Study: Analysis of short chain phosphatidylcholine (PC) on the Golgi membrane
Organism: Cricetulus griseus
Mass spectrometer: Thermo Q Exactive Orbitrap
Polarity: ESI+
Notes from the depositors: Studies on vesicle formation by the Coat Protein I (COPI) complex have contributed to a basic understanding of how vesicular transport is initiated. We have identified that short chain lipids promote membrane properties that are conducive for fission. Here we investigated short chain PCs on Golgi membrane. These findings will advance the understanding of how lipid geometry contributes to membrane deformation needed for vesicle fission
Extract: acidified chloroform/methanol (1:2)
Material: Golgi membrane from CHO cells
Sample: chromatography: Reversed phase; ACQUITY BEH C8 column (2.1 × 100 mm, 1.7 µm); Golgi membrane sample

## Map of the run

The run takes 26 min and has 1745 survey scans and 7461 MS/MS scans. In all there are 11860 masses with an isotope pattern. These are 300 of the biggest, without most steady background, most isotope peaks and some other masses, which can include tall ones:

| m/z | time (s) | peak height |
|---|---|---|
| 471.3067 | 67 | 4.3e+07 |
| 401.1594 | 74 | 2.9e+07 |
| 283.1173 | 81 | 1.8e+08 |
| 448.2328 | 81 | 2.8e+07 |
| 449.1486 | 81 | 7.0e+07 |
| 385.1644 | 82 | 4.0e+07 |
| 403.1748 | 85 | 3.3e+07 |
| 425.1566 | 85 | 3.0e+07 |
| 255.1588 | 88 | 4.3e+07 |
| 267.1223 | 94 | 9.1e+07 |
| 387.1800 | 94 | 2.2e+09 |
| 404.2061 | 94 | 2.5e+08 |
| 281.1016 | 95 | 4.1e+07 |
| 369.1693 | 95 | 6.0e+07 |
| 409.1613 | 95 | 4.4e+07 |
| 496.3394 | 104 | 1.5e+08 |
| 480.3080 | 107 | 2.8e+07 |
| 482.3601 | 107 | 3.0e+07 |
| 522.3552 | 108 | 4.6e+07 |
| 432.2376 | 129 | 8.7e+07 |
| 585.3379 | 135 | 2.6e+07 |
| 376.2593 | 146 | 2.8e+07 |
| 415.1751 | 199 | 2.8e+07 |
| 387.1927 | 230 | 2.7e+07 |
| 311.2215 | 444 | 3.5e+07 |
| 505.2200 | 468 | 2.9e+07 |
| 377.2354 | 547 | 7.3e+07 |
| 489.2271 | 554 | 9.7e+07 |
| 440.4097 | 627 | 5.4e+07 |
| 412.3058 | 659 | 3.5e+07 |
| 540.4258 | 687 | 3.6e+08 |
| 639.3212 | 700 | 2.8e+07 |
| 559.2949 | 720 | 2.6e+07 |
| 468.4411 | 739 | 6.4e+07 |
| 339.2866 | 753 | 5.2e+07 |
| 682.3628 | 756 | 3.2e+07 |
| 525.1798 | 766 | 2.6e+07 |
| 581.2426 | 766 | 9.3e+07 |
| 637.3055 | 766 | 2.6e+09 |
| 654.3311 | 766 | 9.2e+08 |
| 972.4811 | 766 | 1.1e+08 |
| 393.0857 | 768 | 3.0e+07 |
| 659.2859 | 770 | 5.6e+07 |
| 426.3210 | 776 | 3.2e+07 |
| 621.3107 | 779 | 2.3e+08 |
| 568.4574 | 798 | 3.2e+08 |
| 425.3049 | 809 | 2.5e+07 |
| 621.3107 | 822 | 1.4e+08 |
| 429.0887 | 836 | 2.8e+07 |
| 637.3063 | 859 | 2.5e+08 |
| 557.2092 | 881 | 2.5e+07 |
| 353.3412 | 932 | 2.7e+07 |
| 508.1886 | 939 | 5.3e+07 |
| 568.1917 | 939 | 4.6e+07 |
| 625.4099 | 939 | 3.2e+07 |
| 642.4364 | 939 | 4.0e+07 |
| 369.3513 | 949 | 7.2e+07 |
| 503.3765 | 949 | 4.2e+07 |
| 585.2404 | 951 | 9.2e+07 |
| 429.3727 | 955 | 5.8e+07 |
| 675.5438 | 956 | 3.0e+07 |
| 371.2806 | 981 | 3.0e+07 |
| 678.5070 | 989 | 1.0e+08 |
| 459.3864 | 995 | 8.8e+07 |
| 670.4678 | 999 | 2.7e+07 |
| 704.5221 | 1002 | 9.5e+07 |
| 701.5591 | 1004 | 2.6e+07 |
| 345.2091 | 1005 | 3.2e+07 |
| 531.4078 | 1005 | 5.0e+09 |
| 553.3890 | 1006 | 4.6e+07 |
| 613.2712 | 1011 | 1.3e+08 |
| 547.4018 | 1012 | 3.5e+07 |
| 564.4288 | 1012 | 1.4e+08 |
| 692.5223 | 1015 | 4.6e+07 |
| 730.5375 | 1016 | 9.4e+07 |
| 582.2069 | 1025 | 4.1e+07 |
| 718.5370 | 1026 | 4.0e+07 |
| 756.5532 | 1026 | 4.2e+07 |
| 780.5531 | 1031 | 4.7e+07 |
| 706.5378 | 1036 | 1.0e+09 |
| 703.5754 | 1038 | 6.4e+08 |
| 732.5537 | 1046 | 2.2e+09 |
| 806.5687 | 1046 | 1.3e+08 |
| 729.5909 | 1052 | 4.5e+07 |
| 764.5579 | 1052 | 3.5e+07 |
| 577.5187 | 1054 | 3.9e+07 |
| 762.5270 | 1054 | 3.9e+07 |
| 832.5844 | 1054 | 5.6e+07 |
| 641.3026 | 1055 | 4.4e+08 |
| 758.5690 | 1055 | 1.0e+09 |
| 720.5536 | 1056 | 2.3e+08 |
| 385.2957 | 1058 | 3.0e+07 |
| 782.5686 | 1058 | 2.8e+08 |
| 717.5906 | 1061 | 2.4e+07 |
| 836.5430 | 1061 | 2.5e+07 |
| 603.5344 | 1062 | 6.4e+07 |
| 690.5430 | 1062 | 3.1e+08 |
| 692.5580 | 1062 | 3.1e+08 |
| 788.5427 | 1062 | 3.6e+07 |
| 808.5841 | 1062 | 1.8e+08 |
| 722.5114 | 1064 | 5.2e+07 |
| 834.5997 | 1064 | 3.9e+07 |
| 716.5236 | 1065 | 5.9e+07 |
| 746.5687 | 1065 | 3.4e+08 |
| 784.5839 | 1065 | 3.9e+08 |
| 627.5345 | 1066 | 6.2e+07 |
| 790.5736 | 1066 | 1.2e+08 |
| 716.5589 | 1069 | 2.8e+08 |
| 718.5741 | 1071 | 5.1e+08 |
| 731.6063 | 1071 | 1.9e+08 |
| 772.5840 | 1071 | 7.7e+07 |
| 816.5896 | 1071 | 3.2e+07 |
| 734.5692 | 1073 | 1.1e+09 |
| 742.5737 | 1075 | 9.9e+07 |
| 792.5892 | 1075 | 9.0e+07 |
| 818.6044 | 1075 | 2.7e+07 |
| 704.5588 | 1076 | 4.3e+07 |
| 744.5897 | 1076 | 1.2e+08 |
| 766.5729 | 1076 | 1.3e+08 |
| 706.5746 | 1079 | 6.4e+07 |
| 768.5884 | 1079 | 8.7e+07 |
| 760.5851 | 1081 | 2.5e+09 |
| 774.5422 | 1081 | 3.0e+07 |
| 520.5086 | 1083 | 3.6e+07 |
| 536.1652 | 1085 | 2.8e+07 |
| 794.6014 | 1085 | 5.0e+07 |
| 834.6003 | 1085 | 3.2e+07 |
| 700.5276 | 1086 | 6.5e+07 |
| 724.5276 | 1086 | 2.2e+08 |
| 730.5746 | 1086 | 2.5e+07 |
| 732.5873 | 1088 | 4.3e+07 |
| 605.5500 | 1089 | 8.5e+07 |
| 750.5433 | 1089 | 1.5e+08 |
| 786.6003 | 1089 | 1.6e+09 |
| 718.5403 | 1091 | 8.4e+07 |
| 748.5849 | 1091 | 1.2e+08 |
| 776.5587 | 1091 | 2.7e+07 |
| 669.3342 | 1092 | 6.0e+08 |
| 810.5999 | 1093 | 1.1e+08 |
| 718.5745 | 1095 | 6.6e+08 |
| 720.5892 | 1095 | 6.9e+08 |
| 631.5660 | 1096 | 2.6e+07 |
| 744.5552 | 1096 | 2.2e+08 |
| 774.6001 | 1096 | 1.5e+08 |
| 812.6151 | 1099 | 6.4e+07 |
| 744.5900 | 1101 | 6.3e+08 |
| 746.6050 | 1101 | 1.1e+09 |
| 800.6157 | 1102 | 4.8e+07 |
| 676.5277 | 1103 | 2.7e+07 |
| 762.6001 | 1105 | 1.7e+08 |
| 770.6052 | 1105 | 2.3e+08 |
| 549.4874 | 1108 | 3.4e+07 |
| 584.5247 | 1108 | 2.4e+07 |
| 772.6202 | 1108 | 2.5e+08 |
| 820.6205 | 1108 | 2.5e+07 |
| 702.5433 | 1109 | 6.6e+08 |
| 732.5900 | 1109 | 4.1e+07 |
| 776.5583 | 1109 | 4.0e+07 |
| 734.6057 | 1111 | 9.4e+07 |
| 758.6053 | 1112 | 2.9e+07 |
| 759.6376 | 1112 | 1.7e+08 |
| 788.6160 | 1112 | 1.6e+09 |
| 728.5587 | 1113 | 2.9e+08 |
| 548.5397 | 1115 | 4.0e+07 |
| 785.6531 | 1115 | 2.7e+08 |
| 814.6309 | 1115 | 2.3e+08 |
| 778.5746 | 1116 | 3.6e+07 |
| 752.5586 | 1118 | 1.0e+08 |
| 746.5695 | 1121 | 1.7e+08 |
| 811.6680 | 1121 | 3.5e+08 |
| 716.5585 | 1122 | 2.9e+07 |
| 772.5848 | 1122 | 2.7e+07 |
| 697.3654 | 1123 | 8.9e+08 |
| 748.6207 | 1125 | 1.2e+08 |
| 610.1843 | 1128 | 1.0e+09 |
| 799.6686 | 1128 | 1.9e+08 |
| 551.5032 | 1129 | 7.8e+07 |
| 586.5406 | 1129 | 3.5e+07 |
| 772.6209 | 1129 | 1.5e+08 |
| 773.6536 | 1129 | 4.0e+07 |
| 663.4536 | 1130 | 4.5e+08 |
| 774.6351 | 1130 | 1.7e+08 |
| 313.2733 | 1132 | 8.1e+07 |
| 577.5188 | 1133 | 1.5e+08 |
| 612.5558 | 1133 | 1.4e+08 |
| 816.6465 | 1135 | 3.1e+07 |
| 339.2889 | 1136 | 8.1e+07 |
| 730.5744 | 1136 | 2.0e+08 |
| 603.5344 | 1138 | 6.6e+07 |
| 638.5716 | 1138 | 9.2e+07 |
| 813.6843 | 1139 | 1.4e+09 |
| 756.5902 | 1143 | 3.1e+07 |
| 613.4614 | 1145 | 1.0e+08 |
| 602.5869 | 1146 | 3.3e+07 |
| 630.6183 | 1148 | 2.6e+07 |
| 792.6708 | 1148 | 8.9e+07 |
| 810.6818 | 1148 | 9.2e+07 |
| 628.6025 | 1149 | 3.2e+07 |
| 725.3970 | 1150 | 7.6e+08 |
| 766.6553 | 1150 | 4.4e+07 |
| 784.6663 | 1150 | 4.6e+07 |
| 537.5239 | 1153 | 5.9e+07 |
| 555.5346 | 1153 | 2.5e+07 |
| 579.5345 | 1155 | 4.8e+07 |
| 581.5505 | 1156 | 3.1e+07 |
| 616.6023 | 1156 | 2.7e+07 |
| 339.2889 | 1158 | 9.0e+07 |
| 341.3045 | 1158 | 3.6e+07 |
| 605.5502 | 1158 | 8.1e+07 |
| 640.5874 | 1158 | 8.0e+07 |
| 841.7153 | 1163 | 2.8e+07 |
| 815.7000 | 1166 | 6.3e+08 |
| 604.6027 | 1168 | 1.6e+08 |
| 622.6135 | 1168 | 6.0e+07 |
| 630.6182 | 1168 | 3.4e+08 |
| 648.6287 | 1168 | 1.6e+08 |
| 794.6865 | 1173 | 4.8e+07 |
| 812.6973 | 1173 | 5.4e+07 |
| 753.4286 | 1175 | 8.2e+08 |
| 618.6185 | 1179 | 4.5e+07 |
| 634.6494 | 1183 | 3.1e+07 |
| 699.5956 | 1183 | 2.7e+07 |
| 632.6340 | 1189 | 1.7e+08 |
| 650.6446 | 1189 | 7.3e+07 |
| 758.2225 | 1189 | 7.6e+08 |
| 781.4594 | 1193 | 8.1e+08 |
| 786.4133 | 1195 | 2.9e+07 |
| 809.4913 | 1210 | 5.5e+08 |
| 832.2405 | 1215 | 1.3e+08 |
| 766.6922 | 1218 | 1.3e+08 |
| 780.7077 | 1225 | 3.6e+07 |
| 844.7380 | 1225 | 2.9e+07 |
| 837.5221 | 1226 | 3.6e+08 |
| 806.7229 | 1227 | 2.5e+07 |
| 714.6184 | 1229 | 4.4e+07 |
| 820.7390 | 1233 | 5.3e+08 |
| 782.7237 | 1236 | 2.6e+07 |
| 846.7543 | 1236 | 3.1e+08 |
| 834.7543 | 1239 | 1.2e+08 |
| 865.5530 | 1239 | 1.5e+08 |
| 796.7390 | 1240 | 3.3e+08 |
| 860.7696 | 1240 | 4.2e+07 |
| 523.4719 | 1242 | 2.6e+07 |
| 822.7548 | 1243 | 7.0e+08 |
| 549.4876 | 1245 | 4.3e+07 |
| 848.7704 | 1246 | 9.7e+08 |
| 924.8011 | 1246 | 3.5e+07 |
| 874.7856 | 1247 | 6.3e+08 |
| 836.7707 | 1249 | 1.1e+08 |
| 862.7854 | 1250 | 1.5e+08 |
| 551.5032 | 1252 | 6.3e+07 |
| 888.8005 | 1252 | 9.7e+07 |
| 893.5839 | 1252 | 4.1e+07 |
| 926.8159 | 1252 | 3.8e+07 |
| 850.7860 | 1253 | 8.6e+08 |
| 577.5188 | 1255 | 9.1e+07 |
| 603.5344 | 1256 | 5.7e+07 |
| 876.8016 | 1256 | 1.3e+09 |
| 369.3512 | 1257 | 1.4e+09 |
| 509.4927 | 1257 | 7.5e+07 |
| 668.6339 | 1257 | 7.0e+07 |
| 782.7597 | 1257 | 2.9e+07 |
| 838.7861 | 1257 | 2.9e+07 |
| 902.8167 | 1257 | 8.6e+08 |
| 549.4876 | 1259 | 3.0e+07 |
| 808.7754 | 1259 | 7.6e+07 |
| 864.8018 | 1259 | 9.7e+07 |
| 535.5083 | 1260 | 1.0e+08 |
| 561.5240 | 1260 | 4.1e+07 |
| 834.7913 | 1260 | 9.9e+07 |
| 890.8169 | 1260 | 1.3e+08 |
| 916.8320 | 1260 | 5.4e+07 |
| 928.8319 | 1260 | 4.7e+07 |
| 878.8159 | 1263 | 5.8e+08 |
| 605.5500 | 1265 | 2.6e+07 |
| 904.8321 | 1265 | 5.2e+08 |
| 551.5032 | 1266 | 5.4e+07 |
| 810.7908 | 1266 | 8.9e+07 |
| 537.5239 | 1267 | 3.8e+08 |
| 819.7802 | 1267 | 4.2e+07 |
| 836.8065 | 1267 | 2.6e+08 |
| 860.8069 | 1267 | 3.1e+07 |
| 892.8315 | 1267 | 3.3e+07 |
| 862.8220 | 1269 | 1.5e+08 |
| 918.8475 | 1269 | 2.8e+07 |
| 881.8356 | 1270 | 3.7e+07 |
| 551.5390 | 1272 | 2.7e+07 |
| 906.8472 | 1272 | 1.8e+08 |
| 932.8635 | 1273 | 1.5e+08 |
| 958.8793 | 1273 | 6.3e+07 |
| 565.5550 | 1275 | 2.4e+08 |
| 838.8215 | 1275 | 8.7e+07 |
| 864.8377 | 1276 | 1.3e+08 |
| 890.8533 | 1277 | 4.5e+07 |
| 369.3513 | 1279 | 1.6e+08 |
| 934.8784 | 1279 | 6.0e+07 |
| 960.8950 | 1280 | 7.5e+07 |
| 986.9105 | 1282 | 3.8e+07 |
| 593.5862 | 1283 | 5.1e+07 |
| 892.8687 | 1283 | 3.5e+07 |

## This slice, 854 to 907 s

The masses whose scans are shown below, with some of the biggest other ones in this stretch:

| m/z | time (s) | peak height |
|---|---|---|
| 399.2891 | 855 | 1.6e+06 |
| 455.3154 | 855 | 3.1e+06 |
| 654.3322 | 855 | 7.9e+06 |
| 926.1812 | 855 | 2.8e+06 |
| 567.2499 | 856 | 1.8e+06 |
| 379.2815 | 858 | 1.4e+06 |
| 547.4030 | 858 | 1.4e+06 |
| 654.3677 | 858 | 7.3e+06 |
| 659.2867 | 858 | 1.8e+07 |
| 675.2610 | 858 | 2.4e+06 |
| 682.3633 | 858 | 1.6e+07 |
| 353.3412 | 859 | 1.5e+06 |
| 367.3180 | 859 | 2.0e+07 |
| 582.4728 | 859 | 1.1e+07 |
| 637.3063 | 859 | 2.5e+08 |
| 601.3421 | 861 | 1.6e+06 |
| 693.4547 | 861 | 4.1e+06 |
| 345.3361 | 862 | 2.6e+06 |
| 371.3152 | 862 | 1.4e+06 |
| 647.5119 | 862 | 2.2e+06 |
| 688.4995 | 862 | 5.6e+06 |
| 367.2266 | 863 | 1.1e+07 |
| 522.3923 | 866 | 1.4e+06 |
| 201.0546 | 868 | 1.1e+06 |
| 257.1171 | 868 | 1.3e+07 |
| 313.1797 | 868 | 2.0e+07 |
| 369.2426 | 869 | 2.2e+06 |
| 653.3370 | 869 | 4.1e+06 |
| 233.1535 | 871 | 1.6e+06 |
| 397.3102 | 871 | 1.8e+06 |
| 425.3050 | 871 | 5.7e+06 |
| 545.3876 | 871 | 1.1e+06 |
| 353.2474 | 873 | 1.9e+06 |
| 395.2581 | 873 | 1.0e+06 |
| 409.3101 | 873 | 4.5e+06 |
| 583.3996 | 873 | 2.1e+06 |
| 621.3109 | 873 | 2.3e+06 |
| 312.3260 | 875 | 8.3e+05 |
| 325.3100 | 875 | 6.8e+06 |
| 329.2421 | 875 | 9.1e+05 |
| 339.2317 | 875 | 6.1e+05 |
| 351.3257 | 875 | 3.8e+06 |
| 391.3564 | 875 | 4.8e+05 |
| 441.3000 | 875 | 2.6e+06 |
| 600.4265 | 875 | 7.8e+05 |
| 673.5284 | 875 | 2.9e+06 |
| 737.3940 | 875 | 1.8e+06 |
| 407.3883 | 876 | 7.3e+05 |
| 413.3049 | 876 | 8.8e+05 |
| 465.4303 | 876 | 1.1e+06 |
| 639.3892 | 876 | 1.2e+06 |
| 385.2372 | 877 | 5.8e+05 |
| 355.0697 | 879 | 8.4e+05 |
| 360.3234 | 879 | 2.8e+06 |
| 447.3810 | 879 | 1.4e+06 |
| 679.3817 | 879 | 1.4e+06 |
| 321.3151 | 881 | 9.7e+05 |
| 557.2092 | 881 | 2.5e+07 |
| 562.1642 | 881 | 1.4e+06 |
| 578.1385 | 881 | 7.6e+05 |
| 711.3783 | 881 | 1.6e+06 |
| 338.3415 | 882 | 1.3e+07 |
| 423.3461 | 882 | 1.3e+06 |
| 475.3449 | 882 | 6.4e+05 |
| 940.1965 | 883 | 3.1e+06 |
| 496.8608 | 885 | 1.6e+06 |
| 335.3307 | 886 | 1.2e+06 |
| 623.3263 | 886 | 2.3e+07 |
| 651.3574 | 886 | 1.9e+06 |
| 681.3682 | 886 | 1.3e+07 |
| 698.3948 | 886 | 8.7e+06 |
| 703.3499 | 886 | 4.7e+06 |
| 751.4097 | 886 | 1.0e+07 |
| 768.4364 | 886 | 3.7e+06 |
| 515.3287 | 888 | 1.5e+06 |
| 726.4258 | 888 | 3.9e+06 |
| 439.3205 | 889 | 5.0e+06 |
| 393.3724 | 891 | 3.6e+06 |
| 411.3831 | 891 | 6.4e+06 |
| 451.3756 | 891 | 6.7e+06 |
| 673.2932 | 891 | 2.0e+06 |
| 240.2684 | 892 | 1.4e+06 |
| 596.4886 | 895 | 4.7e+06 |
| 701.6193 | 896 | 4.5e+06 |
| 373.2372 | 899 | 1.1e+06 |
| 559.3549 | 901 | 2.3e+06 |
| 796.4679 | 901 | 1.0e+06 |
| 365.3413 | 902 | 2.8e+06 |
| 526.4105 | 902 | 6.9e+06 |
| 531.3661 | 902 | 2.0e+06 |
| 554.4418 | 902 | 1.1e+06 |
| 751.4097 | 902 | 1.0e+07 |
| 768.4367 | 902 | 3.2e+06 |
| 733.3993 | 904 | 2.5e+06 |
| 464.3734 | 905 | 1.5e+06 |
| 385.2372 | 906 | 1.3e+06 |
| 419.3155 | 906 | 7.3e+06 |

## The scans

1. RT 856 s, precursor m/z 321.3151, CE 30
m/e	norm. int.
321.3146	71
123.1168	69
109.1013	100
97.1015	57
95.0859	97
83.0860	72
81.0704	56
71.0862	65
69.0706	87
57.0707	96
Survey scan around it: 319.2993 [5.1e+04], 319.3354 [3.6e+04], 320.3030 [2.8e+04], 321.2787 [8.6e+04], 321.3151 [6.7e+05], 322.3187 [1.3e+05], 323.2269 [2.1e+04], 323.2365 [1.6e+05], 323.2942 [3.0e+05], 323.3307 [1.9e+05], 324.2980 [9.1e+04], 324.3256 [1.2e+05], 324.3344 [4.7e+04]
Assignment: Ion C22H41O+, likely [M+H-H2O]+ of C22H42O2; structure open. (p = 0.84) Likely class: Fatty Acyls.

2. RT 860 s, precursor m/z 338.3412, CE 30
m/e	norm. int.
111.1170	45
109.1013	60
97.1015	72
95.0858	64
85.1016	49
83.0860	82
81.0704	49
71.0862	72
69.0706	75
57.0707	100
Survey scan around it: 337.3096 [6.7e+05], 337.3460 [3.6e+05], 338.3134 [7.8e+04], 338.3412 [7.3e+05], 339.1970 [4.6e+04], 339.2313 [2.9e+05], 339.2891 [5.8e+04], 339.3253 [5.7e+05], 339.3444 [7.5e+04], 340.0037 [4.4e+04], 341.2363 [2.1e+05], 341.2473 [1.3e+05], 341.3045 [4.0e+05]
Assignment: Ion formula C22H44NO+; adduct and structure open. (p = 1.00) Likely class: Fatty Acyls.

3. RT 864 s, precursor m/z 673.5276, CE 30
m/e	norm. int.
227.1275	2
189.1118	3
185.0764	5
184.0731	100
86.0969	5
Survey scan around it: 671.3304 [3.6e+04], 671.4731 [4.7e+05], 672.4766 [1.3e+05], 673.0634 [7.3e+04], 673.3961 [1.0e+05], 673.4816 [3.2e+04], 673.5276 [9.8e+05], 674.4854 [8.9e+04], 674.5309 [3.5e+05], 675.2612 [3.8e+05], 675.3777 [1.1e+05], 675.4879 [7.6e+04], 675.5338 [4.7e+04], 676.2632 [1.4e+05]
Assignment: SM 32:2;O2, C37H73N2O6P, [M+H]+; sphingomyelin by its class-specific fragments. Only the total of carbons and double bonds is known.

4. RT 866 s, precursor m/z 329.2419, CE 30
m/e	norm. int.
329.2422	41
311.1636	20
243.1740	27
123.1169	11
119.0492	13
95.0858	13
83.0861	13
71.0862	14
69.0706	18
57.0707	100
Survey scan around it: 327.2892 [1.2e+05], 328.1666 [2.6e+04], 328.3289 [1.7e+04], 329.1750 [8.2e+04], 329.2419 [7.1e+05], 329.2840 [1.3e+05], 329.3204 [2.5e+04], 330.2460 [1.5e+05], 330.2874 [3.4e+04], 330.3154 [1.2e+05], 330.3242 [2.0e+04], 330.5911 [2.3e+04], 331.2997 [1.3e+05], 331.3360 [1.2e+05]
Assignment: By mass alone: 95.0858 C7H11+, 83.0861 C6H11+, 71.0862 C5H11+, 69.0706 C5H9+. No confident formula. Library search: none.

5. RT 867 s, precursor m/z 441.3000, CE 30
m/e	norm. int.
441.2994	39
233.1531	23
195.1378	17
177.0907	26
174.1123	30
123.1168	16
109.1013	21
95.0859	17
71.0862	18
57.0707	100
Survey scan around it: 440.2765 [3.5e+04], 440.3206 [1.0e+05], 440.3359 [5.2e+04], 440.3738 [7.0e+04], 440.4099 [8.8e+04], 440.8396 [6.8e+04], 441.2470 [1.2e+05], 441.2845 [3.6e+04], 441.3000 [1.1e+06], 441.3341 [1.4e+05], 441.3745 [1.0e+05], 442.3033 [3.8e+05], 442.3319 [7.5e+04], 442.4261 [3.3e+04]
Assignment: Best ion formula, uncertain: C28H41O4+. (p = 0.76)

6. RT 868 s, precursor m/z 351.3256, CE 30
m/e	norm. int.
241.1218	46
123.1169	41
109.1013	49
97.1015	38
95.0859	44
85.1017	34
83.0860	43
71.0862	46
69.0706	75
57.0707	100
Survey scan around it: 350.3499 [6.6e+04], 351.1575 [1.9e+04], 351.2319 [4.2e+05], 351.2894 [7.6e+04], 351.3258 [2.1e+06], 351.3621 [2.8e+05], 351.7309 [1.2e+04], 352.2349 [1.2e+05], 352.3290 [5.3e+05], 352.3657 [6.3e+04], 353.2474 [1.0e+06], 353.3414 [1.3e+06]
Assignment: Best ion formula, uncertain: C23H43O2+. (p = 0.63)

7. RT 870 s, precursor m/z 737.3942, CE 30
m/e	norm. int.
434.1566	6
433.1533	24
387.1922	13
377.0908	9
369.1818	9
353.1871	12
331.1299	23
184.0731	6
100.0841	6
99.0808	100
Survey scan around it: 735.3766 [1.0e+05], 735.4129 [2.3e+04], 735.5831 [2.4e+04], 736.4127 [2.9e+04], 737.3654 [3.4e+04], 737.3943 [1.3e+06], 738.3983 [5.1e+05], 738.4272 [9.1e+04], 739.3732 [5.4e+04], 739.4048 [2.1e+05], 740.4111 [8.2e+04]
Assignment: Best formula C38H50F2N8O5 as [M+H]+; not identified further.

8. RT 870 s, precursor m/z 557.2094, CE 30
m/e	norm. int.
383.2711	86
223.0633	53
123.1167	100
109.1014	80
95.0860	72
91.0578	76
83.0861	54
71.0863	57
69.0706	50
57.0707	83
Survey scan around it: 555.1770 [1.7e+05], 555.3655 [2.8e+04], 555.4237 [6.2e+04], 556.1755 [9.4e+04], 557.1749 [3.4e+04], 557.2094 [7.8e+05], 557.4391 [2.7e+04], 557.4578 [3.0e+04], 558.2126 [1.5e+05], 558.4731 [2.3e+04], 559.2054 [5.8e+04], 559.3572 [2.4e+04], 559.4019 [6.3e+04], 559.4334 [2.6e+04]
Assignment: By mass alone: 109.1014 C8H13+, 95.0860 C7H11+, 83.0861 C6H11+, 71.0863 C5H11+, 69.0706 C5H9+. No confident formula. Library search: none.

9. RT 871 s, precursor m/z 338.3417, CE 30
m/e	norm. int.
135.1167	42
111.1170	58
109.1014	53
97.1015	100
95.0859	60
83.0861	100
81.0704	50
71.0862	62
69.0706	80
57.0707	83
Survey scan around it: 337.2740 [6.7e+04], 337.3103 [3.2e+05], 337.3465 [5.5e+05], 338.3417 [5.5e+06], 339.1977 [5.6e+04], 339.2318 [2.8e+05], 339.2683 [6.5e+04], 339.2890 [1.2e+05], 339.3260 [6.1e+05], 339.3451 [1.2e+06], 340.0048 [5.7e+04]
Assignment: Lipid FA 22:1 amide (C22H43NO, [M+H]+), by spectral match. Compound class: fatty acid amide.

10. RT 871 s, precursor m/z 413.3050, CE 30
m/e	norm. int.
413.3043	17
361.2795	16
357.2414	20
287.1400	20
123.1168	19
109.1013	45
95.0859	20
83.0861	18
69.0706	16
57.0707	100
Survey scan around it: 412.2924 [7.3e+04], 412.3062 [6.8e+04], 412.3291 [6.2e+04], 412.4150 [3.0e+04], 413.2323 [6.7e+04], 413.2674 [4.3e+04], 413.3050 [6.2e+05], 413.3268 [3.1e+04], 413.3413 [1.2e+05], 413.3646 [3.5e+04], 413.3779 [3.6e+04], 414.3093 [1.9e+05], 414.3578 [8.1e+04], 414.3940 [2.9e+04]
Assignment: Best ion formula, uncertain: C27H41O3+. (p = 0.84)

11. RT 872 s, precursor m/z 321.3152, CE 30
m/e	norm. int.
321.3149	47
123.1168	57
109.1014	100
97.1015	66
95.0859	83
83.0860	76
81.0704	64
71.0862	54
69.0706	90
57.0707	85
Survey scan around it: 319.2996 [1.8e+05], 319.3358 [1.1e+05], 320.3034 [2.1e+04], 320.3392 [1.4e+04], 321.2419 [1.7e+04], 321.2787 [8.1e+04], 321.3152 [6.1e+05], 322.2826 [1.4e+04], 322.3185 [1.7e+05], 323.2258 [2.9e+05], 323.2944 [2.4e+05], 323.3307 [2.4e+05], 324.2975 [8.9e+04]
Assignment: Elutes with scan 9, and together they fit one molecule, C22H43NO, as [M+H]+ there and [M+H-NH3]+ here. That would make the ion C22H41O+.

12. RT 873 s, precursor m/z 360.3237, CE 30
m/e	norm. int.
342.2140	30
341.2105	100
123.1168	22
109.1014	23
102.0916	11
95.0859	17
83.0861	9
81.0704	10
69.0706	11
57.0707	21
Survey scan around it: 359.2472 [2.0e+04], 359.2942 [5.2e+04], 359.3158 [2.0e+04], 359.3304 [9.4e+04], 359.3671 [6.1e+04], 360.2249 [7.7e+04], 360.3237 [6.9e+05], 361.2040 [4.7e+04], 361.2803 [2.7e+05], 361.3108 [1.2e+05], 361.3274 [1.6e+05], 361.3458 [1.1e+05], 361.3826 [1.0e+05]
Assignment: Elutes with scan 9, and together they fit one molecule, C22H43NO, as [M+H]+ there and [M+Na]+ here. So this ion is probably C22H43NNaO+.

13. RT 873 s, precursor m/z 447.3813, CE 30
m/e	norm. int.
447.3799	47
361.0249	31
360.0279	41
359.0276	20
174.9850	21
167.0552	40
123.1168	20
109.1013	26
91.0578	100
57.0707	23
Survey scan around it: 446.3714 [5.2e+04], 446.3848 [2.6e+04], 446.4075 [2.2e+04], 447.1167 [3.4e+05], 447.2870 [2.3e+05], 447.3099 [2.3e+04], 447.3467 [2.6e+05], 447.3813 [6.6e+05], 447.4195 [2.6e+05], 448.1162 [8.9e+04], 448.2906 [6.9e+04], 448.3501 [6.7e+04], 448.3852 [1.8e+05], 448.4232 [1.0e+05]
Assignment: By mass alone: 109.1013 C8H13+. No confident formula. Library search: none. The spectrum may be mixed.

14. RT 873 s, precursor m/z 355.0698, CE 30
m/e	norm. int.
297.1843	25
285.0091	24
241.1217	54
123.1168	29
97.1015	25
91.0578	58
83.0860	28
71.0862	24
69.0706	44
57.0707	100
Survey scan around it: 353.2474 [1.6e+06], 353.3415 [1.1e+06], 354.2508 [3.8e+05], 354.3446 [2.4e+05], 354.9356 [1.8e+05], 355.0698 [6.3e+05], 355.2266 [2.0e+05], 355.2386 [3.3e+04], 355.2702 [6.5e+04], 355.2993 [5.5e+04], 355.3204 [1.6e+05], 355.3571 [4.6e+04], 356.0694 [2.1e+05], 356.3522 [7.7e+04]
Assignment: By mass alone: 97.1015 C7H13+, 83.0860 C6H11+, 71.0862 C5H11+, 69.0706 C5H9+. No confident formula. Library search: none. The spectrum may be mixed.

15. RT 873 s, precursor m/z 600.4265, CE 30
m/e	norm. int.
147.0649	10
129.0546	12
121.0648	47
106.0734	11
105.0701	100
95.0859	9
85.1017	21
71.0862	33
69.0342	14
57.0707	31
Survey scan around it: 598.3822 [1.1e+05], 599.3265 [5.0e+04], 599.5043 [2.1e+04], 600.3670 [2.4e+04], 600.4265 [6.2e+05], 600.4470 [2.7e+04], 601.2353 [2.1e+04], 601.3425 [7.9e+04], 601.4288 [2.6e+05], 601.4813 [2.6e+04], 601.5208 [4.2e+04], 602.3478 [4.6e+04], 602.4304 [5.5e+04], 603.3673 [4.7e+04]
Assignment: By mass alone: 121.0648 C8H9O+, 105.0701 C8H9+, 85.1017 C6H13+, 71.0862 C5H11+, 69.0342 C4H5O+. Candidate ion formulas, none certain: C36H58NO6+, score 0.65. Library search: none.

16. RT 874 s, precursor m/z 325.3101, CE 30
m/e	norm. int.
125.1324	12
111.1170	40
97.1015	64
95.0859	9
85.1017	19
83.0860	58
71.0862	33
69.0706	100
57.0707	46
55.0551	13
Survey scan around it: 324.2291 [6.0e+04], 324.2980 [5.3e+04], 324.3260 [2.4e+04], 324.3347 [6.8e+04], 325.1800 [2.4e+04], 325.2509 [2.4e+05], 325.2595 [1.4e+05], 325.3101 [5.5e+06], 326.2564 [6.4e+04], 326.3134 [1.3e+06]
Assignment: Likely the lipid FA 21:1 (C21H40O2, [M+H]+). (p = 0.77)

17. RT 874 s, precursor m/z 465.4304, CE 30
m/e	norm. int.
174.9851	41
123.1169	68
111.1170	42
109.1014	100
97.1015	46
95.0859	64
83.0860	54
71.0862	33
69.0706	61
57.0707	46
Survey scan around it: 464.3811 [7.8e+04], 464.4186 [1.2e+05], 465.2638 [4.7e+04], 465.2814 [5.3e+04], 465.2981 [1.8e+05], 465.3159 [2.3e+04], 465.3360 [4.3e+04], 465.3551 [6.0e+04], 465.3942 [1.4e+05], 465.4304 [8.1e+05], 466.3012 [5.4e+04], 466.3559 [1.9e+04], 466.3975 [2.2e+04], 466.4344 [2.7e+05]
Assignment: Best ion formula, uncertain: C30H57O3+. (p = 0.88)

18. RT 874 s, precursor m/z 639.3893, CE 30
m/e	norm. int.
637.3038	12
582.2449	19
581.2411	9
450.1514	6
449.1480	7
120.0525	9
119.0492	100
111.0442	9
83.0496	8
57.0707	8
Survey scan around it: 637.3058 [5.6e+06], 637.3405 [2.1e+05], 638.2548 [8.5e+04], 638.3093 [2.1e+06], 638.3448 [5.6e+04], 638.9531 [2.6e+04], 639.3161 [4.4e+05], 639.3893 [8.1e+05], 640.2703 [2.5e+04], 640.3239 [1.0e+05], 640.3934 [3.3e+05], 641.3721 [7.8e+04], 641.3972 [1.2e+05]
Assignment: By mass alone: 111.0442 C6H7O2+, 83.0496 C5H7O+. No confident formula. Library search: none.

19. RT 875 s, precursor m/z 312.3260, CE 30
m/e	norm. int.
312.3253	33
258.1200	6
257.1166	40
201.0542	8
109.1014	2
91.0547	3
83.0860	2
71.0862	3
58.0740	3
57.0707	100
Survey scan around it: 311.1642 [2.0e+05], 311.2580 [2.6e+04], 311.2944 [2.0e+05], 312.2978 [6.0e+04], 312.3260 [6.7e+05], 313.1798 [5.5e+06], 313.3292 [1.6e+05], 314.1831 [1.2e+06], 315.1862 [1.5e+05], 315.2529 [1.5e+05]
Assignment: Best ion formula, uncertain: C20H42NO+. (p = 0.82)

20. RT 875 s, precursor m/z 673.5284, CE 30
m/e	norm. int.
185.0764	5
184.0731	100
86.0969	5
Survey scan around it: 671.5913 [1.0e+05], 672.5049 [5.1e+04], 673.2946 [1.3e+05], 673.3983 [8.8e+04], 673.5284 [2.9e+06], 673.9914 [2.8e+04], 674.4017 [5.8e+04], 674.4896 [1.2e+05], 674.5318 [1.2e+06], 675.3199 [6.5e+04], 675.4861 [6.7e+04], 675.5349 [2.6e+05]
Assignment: Fragments are those of a sphingomyelin. Mass fits SM 32:2;O2, C37H73N2O6P, as [M+H]+.

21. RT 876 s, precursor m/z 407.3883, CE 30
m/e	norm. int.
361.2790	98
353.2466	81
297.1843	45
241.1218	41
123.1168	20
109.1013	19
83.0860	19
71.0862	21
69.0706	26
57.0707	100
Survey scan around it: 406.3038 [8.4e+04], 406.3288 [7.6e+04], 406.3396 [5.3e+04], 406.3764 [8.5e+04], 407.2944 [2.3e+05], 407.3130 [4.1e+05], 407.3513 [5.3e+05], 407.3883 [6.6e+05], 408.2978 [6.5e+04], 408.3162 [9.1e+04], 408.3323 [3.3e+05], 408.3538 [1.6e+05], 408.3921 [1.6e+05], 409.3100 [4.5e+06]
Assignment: Best ion formula, uncertain: C27H51O2+. The call may need more than this one scan. Some main peaks are unassigned, so the spectrum may be mixed. The spectrum may be mixed.

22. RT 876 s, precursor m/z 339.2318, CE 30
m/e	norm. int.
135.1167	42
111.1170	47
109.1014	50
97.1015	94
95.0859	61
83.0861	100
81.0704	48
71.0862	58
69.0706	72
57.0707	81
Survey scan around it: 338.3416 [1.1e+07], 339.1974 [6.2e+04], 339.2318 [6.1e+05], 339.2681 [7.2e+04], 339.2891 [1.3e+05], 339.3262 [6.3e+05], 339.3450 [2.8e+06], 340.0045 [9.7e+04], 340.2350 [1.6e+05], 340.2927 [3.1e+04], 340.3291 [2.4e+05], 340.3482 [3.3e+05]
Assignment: Ion formula C23H31O2+; adduct and structure open. Possibly formed in the source. (p = 0.93)

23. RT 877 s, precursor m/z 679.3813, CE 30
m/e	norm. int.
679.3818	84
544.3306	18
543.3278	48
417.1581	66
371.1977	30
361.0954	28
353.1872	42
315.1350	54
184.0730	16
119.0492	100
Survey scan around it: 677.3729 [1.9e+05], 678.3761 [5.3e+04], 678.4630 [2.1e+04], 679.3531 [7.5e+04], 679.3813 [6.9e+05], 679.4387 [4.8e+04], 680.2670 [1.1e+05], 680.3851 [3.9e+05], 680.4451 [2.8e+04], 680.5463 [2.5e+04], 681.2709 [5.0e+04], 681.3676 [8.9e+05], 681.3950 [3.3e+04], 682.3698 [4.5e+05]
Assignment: No confident formula. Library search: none.

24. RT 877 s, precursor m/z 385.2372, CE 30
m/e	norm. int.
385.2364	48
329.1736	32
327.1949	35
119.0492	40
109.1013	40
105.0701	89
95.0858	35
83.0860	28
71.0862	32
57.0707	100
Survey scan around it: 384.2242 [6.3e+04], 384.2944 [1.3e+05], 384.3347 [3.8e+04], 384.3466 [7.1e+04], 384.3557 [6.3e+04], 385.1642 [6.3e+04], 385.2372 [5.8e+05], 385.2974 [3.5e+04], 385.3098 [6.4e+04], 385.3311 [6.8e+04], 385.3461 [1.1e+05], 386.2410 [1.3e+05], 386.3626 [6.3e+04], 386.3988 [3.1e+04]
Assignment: Best ion formula, uncertain: C24H33O4+. (p = 0.63)

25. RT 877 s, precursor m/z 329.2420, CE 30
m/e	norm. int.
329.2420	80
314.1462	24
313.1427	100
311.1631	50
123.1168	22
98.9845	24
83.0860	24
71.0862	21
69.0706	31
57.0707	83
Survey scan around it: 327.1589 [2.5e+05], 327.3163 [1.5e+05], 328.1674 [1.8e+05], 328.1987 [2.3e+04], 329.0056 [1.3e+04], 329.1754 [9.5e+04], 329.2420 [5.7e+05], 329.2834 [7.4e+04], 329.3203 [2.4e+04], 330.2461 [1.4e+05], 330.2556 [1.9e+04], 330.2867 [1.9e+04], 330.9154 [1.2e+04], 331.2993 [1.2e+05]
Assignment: By mass alone: 83.0860 C6H11+, 71.0862 C5H11+, 69.0706 C5H9+. No confident formula. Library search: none.

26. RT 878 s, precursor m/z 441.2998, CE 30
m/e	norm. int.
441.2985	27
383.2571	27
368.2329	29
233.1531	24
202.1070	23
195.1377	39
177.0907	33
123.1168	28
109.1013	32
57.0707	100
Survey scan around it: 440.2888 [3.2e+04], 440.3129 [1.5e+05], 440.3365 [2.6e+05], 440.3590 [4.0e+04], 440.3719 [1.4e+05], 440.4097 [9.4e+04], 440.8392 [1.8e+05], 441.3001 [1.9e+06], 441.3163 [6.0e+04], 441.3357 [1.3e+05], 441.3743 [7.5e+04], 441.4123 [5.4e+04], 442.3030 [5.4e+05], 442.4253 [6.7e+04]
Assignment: Best ion formula, uncertain: C28H41O4+. (p = 0.76)

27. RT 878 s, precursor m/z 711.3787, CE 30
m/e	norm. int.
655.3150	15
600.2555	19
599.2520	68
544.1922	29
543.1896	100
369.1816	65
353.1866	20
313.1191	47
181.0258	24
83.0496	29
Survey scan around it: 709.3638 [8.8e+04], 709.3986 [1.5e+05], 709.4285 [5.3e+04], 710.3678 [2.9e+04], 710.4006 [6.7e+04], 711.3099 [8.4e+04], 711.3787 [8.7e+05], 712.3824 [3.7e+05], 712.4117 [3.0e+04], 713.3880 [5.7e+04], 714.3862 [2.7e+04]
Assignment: By mass alone: 83.0496 C5H7O+. No confident formula. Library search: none.

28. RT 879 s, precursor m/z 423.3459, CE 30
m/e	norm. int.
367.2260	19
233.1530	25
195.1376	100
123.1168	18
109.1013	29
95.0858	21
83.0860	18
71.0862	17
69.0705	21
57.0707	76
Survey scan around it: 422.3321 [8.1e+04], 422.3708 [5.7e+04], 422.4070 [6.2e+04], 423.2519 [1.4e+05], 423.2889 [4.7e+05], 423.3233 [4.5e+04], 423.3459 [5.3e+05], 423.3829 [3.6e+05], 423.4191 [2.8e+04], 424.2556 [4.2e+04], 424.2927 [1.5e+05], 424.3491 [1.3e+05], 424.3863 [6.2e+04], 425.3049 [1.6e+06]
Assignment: By mass alone: 109.1013 C8H13+, 95.0858 C7H11+, 83.0860 C6H11+, 71.0862 C5H11+, 69.0705 C5H9+. No confident formula. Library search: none. The spectrum may be mixed.

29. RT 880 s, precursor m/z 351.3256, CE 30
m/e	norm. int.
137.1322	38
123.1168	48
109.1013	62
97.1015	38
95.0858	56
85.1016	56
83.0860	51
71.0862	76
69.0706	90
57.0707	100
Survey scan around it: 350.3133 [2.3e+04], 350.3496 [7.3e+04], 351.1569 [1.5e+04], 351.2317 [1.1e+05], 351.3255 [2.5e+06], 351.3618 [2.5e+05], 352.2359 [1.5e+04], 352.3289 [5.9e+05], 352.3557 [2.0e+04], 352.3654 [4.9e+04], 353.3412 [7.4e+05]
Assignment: Best ion formula, uncertain: C23H43O2+. (p = 0.63)

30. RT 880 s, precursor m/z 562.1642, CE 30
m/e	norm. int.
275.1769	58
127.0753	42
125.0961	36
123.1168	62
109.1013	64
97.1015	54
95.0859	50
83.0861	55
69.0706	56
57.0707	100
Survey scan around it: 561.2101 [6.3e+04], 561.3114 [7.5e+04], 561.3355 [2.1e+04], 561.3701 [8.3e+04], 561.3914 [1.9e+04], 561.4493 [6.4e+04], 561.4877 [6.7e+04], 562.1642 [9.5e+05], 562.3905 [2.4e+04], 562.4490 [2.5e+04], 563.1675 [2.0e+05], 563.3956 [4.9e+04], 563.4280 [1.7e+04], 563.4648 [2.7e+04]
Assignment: By mass alone: 109.1013 C8H13+, 97.1015 C7H13+, 95.0859 C7H11+, 83.0861 C6H11+, 69.0706 C5H9+. No confident formula. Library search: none.

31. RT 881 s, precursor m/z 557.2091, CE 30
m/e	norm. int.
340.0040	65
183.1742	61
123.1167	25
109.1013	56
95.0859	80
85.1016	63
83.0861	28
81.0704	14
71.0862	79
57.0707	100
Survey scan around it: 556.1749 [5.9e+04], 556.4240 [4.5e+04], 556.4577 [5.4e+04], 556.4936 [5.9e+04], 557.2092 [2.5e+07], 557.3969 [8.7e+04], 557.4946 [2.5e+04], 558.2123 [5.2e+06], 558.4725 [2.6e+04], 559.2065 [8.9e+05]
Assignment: By mass alone: 109.1013 C8H13+, 95.0859 C7H11+, 85.1016 C6H13+, 83.0861 C6H11+, 71.0862 C5H11+. No confident formula. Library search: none.

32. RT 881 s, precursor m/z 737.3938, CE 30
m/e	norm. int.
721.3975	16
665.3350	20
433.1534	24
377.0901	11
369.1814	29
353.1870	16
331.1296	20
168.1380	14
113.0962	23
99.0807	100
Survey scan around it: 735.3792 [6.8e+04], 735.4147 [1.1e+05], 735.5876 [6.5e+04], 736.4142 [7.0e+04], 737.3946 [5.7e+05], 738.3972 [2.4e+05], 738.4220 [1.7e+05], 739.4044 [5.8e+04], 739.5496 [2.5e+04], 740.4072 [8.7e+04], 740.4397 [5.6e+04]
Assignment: By mass alone: 113.0962 C7H13O+, 99.0807 C6H11O+. No confident formula. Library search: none.

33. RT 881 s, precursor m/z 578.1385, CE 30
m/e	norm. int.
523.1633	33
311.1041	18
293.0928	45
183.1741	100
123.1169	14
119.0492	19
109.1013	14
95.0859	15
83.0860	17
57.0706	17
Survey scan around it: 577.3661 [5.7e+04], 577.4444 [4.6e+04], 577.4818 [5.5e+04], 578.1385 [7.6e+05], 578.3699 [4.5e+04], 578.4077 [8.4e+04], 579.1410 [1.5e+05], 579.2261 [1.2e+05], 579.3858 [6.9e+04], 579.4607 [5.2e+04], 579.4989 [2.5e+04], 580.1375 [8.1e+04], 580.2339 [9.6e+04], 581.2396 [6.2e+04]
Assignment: By mass alone: 109.1013 C8H13+, 95.0859 C7H11+, 83.0860 C6H11+. No confident formula. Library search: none.

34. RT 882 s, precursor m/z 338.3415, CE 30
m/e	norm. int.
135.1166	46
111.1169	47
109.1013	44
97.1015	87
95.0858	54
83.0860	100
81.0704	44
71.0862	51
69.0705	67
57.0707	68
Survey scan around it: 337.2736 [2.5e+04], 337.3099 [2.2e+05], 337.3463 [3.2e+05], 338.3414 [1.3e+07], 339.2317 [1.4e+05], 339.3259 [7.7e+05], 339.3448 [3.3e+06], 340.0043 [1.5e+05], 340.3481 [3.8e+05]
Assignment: Ion C22H44NO+, likely [M+H]+ of C22H43NO; structure open. (p = 0.95) Likely class: Fatty Acyls.

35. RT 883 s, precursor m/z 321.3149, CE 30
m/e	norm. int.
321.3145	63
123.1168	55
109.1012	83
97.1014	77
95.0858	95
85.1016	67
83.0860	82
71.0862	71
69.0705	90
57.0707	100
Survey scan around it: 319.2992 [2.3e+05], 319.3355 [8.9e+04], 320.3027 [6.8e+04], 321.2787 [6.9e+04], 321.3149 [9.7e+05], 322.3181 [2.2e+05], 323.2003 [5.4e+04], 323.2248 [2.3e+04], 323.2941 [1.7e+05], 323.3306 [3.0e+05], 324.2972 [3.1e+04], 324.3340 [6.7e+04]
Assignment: Comes out with scan 9, and the two masses fit one molecule, C22H43NO, as [M+H]+ there and [M+H-NH3]+ here. The ion is then C22H41O+.

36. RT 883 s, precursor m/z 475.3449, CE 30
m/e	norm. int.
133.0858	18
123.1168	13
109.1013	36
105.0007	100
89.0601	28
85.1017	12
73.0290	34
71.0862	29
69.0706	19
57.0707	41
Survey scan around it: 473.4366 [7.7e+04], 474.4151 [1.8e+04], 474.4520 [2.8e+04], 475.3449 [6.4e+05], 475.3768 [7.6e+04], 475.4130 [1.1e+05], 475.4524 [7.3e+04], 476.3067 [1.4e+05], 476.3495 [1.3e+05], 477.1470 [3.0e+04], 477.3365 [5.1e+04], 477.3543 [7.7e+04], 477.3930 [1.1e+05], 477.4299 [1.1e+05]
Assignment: By mass alone: 109.1013 C8H13+, 89.0601 C4H9O2+, 73.0290 C3H5O2+, 71.0862 C5H11+, 69.0706 C5H9+. No confident formula. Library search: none.

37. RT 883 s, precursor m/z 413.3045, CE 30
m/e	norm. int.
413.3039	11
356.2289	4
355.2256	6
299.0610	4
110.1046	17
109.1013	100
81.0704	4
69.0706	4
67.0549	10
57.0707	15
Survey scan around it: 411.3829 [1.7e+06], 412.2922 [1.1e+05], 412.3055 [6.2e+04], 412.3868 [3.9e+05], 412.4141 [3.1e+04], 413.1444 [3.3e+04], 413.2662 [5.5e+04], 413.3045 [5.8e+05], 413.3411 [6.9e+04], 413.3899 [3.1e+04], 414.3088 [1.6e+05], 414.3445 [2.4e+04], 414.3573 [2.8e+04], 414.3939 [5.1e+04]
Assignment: Best ion formula, uncertain: C27H41O3+. This scan alone may not settle the call. (p = 0.82)

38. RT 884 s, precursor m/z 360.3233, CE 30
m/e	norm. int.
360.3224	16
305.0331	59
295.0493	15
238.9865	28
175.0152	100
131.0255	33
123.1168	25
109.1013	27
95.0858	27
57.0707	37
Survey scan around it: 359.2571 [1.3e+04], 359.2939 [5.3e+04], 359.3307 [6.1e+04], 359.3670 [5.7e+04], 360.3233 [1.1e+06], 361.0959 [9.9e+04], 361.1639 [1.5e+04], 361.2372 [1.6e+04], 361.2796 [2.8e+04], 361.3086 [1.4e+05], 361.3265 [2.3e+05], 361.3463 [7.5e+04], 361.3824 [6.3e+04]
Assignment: This mass peaks at the same time as that of scan 9, and together they fit one molecule, C22H43NO, as [M+H]+ there and [M+Na]+ here. So this ion is probably C22H43NNaO+.

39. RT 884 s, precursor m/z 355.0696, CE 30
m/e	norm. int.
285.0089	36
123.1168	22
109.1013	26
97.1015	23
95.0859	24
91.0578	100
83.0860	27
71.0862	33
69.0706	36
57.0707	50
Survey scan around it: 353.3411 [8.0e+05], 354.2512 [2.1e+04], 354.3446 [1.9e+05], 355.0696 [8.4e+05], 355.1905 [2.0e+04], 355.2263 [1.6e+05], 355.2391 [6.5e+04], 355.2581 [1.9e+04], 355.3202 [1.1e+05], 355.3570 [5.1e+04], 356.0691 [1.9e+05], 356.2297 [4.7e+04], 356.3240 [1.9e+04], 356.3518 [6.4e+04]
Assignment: By mass alone: 109.1013 C8H13+, 95.0859 C7H11+, 83.0860 C6H11+, 71.0862 C5H11+, 69.0706 C5H9+. No confident formula. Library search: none.

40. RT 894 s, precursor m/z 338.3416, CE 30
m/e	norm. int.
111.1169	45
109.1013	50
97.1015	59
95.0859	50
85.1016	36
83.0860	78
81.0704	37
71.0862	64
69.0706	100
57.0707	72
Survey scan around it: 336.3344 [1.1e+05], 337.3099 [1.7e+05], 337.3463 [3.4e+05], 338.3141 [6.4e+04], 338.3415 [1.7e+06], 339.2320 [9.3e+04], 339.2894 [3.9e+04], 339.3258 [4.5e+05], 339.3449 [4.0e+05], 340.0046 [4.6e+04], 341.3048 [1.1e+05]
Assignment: [M+H]+ of FA 22:1 amide, C22H43NO. (p = 0.92)

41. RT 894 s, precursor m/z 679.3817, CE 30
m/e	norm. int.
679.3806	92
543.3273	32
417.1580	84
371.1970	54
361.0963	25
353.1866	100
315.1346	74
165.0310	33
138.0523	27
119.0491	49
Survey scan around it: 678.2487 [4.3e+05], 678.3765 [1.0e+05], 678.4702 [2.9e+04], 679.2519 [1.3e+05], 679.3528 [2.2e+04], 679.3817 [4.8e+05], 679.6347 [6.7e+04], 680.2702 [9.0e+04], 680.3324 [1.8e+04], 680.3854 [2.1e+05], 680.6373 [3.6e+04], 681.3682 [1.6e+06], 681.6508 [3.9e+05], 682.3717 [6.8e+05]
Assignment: No confident formula. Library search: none.

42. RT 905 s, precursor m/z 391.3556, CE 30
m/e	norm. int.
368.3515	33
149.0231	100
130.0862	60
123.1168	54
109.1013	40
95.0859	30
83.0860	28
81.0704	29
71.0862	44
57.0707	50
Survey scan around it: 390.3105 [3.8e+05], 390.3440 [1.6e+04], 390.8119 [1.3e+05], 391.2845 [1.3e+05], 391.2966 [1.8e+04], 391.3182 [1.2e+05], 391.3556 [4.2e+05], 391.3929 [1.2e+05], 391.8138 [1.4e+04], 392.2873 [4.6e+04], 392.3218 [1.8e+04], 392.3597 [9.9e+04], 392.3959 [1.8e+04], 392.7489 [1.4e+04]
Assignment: By mass alone: 130.0862 C6H12NO2+, 109.1013 C8H13+, 95.0859 C7H11+, 81.0704 C6H9+, 71.0862 C5H11+. No confident formula. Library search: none. The spectrum may be mixed.

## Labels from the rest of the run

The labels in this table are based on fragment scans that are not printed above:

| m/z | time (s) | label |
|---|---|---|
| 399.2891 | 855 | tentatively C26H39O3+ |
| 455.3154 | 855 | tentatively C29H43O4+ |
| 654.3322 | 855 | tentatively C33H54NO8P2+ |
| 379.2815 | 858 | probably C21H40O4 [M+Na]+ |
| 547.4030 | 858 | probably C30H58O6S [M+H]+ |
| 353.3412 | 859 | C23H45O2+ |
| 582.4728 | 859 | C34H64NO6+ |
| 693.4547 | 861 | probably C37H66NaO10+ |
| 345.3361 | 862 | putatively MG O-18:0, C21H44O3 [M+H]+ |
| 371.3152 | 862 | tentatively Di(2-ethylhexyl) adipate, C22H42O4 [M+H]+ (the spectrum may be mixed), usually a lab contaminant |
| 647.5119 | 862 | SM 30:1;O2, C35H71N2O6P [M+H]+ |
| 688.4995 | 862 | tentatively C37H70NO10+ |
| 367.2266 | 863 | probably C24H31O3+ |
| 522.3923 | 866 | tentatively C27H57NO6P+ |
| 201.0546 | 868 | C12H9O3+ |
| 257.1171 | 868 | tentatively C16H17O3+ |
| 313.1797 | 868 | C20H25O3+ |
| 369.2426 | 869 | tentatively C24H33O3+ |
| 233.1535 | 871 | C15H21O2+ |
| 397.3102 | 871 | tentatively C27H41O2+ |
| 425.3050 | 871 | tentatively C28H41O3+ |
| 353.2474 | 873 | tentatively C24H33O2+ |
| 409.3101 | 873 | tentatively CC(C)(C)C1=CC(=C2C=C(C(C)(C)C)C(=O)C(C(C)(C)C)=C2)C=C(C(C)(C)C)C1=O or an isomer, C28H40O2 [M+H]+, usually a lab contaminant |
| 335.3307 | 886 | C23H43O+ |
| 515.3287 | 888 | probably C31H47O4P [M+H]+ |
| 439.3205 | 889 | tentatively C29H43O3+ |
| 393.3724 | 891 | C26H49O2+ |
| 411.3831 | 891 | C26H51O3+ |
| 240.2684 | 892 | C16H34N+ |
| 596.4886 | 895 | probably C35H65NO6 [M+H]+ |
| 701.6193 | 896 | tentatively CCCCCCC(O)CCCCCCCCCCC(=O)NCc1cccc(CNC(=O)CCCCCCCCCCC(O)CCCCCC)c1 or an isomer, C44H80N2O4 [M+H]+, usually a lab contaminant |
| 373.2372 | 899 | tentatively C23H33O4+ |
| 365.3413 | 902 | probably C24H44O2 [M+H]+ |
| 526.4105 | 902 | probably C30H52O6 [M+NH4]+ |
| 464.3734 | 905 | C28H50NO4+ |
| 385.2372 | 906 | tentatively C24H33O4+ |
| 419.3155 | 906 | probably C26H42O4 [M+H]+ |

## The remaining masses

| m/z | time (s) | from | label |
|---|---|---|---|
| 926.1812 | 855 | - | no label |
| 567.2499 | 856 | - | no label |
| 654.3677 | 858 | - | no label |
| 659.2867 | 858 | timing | probably [M+Na]+ of the molecule that gives 654.3322 (tentatively C33H50O8P2) |
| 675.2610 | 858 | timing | probably [M+K]+ of the molecule that gives 654.3322 (tentatively C33H50O8P2) |
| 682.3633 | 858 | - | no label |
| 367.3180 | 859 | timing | probably [M+Na]+ of the molecule that gives 345.3361 (putatively MG O-18:0) |
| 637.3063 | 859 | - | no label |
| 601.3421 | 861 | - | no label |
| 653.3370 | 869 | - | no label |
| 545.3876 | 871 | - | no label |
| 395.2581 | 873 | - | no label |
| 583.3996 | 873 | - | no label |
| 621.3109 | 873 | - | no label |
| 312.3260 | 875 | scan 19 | tentatively C20H42NO+ |
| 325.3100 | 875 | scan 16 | likely FA 21:1, C21H40O2 [M+H]+ |
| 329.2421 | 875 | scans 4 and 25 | no label |
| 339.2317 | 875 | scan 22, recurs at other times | probably C23H31O2+ (perhaps background, or a peak's tail) |
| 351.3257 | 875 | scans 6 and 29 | tentatively C23H43O2+ |
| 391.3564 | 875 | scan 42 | no label |
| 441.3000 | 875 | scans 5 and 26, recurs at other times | tentatively C28H41O4+ (perhaps background, or a peak's tail) |
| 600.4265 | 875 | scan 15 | no label |
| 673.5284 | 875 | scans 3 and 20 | SM 32:2;O2, C37H73N2O6P [M+H]+ |
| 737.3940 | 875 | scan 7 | probably C38H50F2N8O5 [M+H]+ |
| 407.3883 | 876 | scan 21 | tentatively C27H51O2+ (the spectrum may be mixed) |
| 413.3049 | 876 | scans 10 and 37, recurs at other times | tentatively C27H41O3+ (perhaps background, or a peak's tail) |
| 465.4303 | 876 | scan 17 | tentatively C30H57O3+ |
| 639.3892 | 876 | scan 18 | no label |
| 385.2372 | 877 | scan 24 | tentatively C24H33O4+ |
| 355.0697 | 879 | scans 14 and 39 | no label |
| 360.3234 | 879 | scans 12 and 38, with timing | probably [M+Na]+ of the molecule that gives 338.3415 (putatively FA 22:1 amide), usually a lab contaminant |
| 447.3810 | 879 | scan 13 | no label |
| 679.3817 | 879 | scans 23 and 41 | no label |
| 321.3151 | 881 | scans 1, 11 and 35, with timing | probably [M+H-NH3]+ of the molecule that gives 338.3415 (putatively FA 22:1 amide), usually a lab contaminant |
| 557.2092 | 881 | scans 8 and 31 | no label |
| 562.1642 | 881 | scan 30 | no label |
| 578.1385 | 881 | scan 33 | no label |
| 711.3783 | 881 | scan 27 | no label |
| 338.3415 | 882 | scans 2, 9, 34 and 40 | putatively FA 22:1 amide, C22H43NO [M+H]+, usually a lab contaminant |
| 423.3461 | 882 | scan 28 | no label |
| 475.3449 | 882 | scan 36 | no label |
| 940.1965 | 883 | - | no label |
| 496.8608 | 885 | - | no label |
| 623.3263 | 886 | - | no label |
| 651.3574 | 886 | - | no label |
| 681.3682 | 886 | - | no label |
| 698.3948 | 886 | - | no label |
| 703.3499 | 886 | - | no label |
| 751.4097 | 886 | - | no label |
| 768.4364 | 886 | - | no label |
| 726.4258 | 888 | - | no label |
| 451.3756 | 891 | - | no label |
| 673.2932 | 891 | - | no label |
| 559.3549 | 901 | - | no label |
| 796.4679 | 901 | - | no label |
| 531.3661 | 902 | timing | probably [M+Na]+ of the molecule that gives 526.4105 (C30H52O6) |
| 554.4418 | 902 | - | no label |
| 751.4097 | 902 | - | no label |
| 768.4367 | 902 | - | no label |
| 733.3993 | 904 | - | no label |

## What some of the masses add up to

- At 855 s, 3 masses probably come from one molecule, C33H50O8P2: 654.3322 [M+NH4]+, 659.2867 [M+Na]+ and 675.2610 [M+K]+.
- At 862 s, 2 masses probably come from one molecule, putatively MG O-18:0 (C21H44O3): 345.3361 [M+H]+ and 367.3180 [M+Na]+.
- At 882 s, 3 masses probably come from one molecule, putatively FA 22:1 amide (C22H43NO), usually a lab contaminant: 338.3415 [M+H]+, 360.3234 [M+Na]+ and 321.3151 [M+H-NH3]+.
- At 902 s, 2 masses probably come from one molecule, C30H52O6: 526.4105 [M+NH4]+ and 531.3661 [M+Na]+.